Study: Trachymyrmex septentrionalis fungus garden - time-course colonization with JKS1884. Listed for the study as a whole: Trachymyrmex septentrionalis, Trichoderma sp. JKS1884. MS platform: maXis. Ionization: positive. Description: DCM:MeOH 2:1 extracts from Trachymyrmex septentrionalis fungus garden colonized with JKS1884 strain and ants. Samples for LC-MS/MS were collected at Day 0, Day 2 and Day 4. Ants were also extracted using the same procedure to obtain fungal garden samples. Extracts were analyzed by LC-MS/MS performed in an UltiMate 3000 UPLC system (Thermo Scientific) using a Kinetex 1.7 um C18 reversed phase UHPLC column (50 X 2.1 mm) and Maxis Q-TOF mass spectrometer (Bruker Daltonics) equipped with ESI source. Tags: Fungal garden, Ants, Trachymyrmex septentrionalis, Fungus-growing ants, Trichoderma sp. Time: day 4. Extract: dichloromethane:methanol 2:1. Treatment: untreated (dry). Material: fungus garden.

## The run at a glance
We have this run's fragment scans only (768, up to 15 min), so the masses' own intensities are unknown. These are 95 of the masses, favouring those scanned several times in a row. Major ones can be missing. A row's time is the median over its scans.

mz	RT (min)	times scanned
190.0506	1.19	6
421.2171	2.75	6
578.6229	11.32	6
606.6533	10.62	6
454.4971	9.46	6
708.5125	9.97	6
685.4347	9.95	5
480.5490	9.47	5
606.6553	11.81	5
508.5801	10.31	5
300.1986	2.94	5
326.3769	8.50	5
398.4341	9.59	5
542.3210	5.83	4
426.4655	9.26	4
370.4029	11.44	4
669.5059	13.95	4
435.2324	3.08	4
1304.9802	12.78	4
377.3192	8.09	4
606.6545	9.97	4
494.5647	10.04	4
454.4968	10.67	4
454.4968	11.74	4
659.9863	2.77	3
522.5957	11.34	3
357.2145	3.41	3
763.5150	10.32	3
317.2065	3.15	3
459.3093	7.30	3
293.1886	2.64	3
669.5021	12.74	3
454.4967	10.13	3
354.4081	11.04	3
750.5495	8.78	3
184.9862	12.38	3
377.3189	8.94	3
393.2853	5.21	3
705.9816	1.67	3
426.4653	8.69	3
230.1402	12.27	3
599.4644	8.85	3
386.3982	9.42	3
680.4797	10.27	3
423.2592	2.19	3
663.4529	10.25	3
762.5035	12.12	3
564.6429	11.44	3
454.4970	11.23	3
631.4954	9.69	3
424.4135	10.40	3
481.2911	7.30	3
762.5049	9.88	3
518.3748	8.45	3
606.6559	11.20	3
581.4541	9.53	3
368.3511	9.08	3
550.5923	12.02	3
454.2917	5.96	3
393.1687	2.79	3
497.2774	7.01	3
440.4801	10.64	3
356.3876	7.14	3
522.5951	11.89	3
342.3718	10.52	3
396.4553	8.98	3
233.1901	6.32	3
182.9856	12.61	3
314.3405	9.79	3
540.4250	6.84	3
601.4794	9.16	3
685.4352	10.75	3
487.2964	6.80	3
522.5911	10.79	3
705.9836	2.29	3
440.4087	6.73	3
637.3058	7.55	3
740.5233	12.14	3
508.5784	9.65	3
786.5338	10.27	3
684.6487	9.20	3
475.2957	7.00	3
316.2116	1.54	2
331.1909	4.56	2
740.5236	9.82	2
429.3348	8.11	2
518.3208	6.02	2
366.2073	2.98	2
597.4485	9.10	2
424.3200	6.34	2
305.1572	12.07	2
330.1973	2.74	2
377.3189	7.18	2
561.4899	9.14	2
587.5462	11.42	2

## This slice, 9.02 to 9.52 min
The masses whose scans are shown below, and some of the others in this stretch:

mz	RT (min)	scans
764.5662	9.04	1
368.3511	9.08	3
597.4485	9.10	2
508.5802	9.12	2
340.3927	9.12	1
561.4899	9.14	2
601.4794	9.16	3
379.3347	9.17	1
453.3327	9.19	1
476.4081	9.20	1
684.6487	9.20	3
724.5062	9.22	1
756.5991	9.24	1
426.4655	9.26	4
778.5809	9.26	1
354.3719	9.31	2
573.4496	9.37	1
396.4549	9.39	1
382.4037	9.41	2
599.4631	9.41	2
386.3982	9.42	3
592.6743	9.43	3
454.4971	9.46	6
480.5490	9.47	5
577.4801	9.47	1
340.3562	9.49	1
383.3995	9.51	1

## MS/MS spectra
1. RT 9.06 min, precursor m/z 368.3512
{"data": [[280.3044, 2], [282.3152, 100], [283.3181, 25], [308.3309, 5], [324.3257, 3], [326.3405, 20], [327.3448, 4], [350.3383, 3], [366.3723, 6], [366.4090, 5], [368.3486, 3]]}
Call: Composition C23H46NO2+; not identified further. This scan alone may not settle the call.
Fragment ions:
  m/z 282.3152 C19H40N+ loss of C4H6O2
  m/z 308.3309 C21H42N+ loss of C2H4O2

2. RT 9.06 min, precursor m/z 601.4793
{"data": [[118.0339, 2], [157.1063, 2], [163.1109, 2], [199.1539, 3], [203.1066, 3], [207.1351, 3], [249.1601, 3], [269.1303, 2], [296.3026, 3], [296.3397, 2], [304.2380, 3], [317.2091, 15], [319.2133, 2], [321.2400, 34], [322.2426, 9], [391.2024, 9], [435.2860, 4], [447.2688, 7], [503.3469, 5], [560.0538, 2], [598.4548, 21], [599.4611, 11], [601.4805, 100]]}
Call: Ion formula probably C36H66NaO5+.

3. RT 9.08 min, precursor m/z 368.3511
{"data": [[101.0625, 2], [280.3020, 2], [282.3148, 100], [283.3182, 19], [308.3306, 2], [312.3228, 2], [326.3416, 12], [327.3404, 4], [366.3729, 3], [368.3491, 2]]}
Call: Composition C23H46NO2+; not identified further. This scan alone may not settle the call.

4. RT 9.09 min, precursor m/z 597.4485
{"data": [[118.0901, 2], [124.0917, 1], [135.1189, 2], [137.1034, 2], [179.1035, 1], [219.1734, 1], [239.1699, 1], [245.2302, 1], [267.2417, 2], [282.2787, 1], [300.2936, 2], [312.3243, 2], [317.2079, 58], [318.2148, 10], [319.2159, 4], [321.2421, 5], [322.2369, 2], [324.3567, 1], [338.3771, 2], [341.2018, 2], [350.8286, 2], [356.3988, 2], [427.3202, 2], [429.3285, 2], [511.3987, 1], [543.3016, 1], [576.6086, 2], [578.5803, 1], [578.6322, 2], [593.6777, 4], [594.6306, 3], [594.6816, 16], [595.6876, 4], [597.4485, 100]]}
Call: Ion formula probably C36H62NaO5+.

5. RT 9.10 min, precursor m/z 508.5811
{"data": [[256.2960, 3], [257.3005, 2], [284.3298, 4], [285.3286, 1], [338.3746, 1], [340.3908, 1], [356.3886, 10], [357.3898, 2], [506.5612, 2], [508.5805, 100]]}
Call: Ion formula probably C35H74N+. This scan alone may not settle the call.

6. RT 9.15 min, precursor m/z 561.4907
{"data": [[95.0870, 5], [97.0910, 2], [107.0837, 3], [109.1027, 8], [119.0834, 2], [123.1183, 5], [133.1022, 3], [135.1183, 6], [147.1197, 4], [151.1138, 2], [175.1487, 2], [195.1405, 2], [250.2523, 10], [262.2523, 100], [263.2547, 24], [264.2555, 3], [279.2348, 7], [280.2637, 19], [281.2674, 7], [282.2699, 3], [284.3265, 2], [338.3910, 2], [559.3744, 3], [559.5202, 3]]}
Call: Low-mass fragments fit 135.1183 C10H15+, 109.1027 C8H13+, 95.0870 C7H11+.

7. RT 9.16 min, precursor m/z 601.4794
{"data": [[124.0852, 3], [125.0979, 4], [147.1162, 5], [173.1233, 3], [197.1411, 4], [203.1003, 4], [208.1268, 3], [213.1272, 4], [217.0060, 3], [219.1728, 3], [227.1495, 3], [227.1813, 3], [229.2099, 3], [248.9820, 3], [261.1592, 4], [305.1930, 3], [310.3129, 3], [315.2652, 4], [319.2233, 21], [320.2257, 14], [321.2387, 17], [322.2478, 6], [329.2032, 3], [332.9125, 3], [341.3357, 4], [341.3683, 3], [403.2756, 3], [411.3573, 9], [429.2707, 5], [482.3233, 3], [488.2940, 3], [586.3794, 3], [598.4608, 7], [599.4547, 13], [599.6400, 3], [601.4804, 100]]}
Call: Ion formula probably C36H66NaO5+. This scan alone may not settle the call.

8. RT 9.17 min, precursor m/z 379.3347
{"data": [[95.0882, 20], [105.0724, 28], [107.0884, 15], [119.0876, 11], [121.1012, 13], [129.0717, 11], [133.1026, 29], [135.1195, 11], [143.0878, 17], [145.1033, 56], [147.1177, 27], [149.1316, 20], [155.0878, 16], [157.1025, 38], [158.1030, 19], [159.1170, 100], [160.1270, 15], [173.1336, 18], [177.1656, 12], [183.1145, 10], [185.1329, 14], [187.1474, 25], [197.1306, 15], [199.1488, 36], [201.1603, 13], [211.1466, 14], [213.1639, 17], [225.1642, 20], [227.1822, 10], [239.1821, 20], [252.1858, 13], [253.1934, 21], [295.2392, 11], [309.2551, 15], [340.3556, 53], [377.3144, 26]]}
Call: Low-mass fragments fit 173.1336 C13H17+, 159.1170 C12H15+, 157.1025 C12H13+, 147.1177 C11H15+, 133.1026 C10H13+, 121.1012 C9H13+.

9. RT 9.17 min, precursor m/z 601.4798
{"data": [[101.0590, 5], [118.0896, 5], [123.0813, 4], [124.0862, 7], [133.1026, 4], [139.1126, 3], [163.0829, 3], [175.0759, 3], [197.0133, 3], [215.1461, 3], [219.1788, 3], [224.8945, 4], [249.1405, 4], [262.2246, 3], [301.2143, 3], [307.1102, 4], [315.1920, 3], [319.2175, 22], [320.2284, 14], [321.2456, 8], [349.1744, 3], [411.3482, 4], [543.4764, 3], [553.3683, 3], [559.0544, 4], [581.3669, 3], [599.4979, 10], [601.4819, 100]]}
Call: Ion formula probably C36H66NaO5+. This scan alone may not settle the call.

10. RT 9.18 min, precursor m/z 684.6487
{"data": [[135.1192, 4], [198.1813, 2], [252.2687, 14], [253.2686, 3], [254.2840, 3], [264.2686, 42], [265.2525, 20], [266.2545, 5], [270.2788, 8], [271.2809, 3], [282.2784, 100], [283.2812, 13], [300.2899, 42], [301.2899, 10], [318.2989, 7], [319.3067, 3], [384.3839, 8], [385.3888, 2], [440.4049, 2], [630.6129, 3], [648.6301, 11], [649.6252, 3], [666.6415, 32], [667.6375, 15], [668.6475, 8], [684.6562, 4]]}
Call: Composition C42H86NO5+; not identified further.
Fragment ions:
  m/z 252.2687 C17H34N+
  m/z 264.2686 C18H34N+
  m/z 265.2525 C18H33O+
  m/z 270.2788 C17H36NO+
  m/z 300.2899 C18H38NO2+
  m/z 301.2899 C22H37+
  m/z 384.3839 C24H50NO2+
  m/z 648.6301 C42H82NO3+ loss of 2 H2O
  m/z 666.6415 C42H84NO4+ loss of H2O
  m/z 684.6562 precursor

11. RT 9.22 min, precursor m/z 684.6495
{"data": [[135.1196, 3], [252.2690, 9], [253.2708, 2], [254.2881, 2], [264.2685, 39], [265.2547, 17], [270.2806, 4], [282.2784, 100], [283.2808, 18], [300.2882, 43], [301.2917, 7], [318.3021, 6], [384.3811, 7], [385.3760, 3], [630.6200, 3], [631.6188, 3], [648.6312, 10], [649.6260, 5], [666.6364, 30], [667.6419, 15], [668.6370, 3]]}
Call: Composition C42H86NO5+; not identified further. This scan alone may not settle the call.

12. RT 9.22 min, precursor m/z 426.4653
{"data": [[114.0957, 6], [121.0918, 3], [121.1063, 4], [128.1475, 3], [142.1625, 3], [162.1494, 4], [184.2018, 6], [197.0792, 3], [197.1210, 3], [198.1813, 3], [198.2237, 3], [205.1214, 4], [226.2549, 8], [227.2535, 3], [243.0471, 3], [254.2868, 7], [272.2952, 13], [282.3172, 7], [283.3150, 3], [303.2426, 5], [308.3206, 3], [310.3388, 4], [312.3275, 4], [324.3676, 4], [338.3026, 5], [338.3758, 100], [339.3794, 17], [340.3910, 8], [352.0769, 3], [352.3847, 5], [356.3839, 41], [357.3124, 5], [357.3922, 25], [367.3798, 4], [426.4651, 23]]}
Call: Ion formula probably C28H60NO+. This scan alone may not settle the call.

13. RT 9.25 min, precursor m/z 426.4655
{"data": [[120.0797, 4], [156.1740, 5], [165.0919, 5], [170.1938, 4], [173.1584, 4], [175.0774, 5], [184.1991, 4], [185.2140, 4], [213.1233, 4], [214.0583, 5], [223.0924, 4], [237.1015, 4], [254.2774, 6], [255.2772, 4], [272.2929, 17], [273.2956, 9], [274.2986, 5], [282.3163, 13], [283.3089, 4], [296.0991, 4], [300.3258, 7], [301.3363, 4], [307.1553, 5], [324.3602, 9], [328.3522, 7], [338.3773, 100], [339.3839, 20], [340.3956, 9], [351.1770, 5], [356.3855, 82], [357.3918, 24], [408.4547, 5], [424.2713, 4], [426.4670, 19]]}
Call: Ion formula probably C28H60NO+. This scan alone may not settle the call.

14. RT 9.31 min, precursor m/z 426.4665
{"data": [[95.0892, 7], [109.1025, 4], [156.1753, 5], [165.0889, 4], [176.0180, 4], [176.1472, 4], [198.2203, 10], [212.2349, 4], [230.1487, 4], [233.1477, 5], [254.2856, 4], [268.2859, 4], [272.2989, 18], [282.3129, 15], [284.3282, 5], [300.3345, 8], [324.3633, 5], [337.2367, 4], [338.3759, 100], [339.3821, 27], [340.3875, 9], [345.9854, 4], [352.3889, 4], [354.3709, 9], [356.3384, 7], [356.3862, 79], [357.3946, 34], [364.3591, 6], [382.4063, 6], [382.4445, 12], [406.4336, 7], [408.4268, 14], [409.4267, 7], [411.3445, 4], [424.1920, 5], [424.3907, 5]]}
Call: Ion formula probably C28H60NO+. This scan alone may not settle the call.

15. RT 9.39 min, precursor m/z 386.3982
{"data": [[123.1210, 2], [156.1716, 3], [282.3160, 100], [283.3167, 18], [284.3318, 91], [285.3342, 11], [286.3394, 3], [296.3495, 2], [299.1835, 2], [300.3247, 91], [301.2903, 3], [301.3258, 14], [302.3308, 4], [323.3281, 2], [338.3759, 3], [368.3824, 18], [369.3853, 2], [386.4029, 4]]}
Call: Ion formula probably C24H52NO2+. Another ion of the same compound would help confirm this.
Fragment ions:
  m/z 282.3160 C19H40N+
  m/z 284.3318 C19H42N+
  m/z 386.4029 precursor

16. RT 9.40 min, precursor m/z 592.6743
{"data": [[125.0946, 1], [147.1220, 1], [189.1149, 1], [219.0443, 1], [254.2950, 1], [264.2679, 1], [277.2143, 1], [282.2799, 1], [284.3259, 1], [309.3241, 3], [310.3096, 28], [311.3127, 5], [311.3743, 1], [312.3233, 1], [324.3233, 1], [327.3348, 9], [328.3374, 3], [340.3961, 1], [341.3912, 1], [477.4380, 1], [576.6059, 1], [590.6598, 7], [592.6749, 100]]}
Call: Ion formula probably C41H86N+.

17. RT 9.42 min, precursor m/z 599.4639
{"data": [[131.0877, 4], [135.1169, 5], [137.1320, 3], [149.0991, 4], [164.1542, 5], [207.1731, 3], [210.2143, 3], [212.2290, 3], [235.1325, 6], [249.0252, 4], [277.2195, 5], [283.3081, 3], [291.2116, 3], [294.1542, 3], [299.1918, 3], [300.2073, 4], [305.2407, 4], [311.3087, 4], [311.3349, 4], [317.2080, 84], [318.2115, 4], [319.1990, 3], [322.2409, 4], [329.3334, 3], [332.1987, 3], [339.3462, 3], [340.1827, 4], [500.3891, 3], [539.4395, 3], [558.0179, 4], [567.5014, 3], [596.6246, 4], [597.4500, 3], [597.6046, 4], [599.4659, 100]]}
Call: Ion formula probably C38H63O5+. This scan alone may not settle the call.

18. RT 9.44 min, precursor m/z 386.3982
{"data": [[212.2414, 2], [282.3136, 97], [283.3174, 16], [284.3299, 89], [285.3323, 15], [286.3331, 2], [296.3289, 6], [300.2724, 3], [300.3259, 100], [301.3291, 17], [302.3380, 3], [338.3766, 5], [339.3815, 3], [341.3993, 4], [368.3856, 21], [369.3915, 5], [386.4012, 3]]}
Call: Ion formula probably C24H52NO2+. Another ion of the same compound would help confirm this.

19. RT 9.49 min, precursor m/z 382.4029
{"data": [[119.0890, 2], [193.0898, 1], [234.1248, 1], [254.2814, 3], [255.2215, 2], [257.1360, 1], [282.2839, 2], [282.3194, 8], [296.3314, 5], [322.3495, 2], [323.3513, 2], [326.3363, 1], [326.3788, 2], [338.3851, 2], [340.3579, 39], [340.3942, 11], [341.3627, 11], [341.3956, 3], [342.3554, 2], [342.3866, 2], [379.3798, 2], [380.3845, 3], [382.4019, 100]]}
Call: Neutral losses: C2H2O to 340.3942, C3H6 to 340.3579. Tentative formulas, best first: C25H52NO+, score 0.49.

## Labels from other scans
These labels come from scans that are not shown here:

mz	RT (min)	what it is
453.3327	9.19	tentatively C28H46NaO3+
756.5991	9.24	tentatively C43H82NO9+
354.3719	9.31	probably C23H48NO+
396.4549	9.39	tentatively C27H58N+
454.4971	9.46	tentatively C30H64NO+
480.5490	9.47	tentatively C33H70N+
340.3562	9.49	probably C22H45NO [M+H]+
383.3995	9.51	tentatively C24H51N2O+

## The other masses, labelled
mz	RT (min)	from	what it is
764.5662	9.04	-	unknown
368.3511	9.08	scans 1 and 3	probably C23H46NO2+
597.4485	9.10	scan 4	tentatively C36H62NaO5+
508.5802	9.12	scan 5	tentatively C35H74N+
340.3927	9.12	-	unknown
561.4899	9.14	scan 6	unknown
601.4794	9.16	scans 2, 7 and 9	tentatively C36H66NaO5+
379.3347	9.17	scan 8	unknown
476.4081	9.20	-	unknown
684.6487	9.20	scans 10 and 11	C42H86NO5+
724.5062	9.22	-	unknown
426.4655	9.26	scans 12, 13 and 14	tentatively C28H60NO+
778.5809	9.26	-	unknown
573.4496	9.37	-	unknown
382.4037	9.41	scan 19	unknown
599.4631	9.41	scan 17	tentatively C38H63O5+
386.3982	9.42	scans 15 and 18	tentatively C24H52NO2+
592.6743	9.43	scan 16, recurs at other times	tentatively C41H86N+ (perhaps background, or a peak's tail)
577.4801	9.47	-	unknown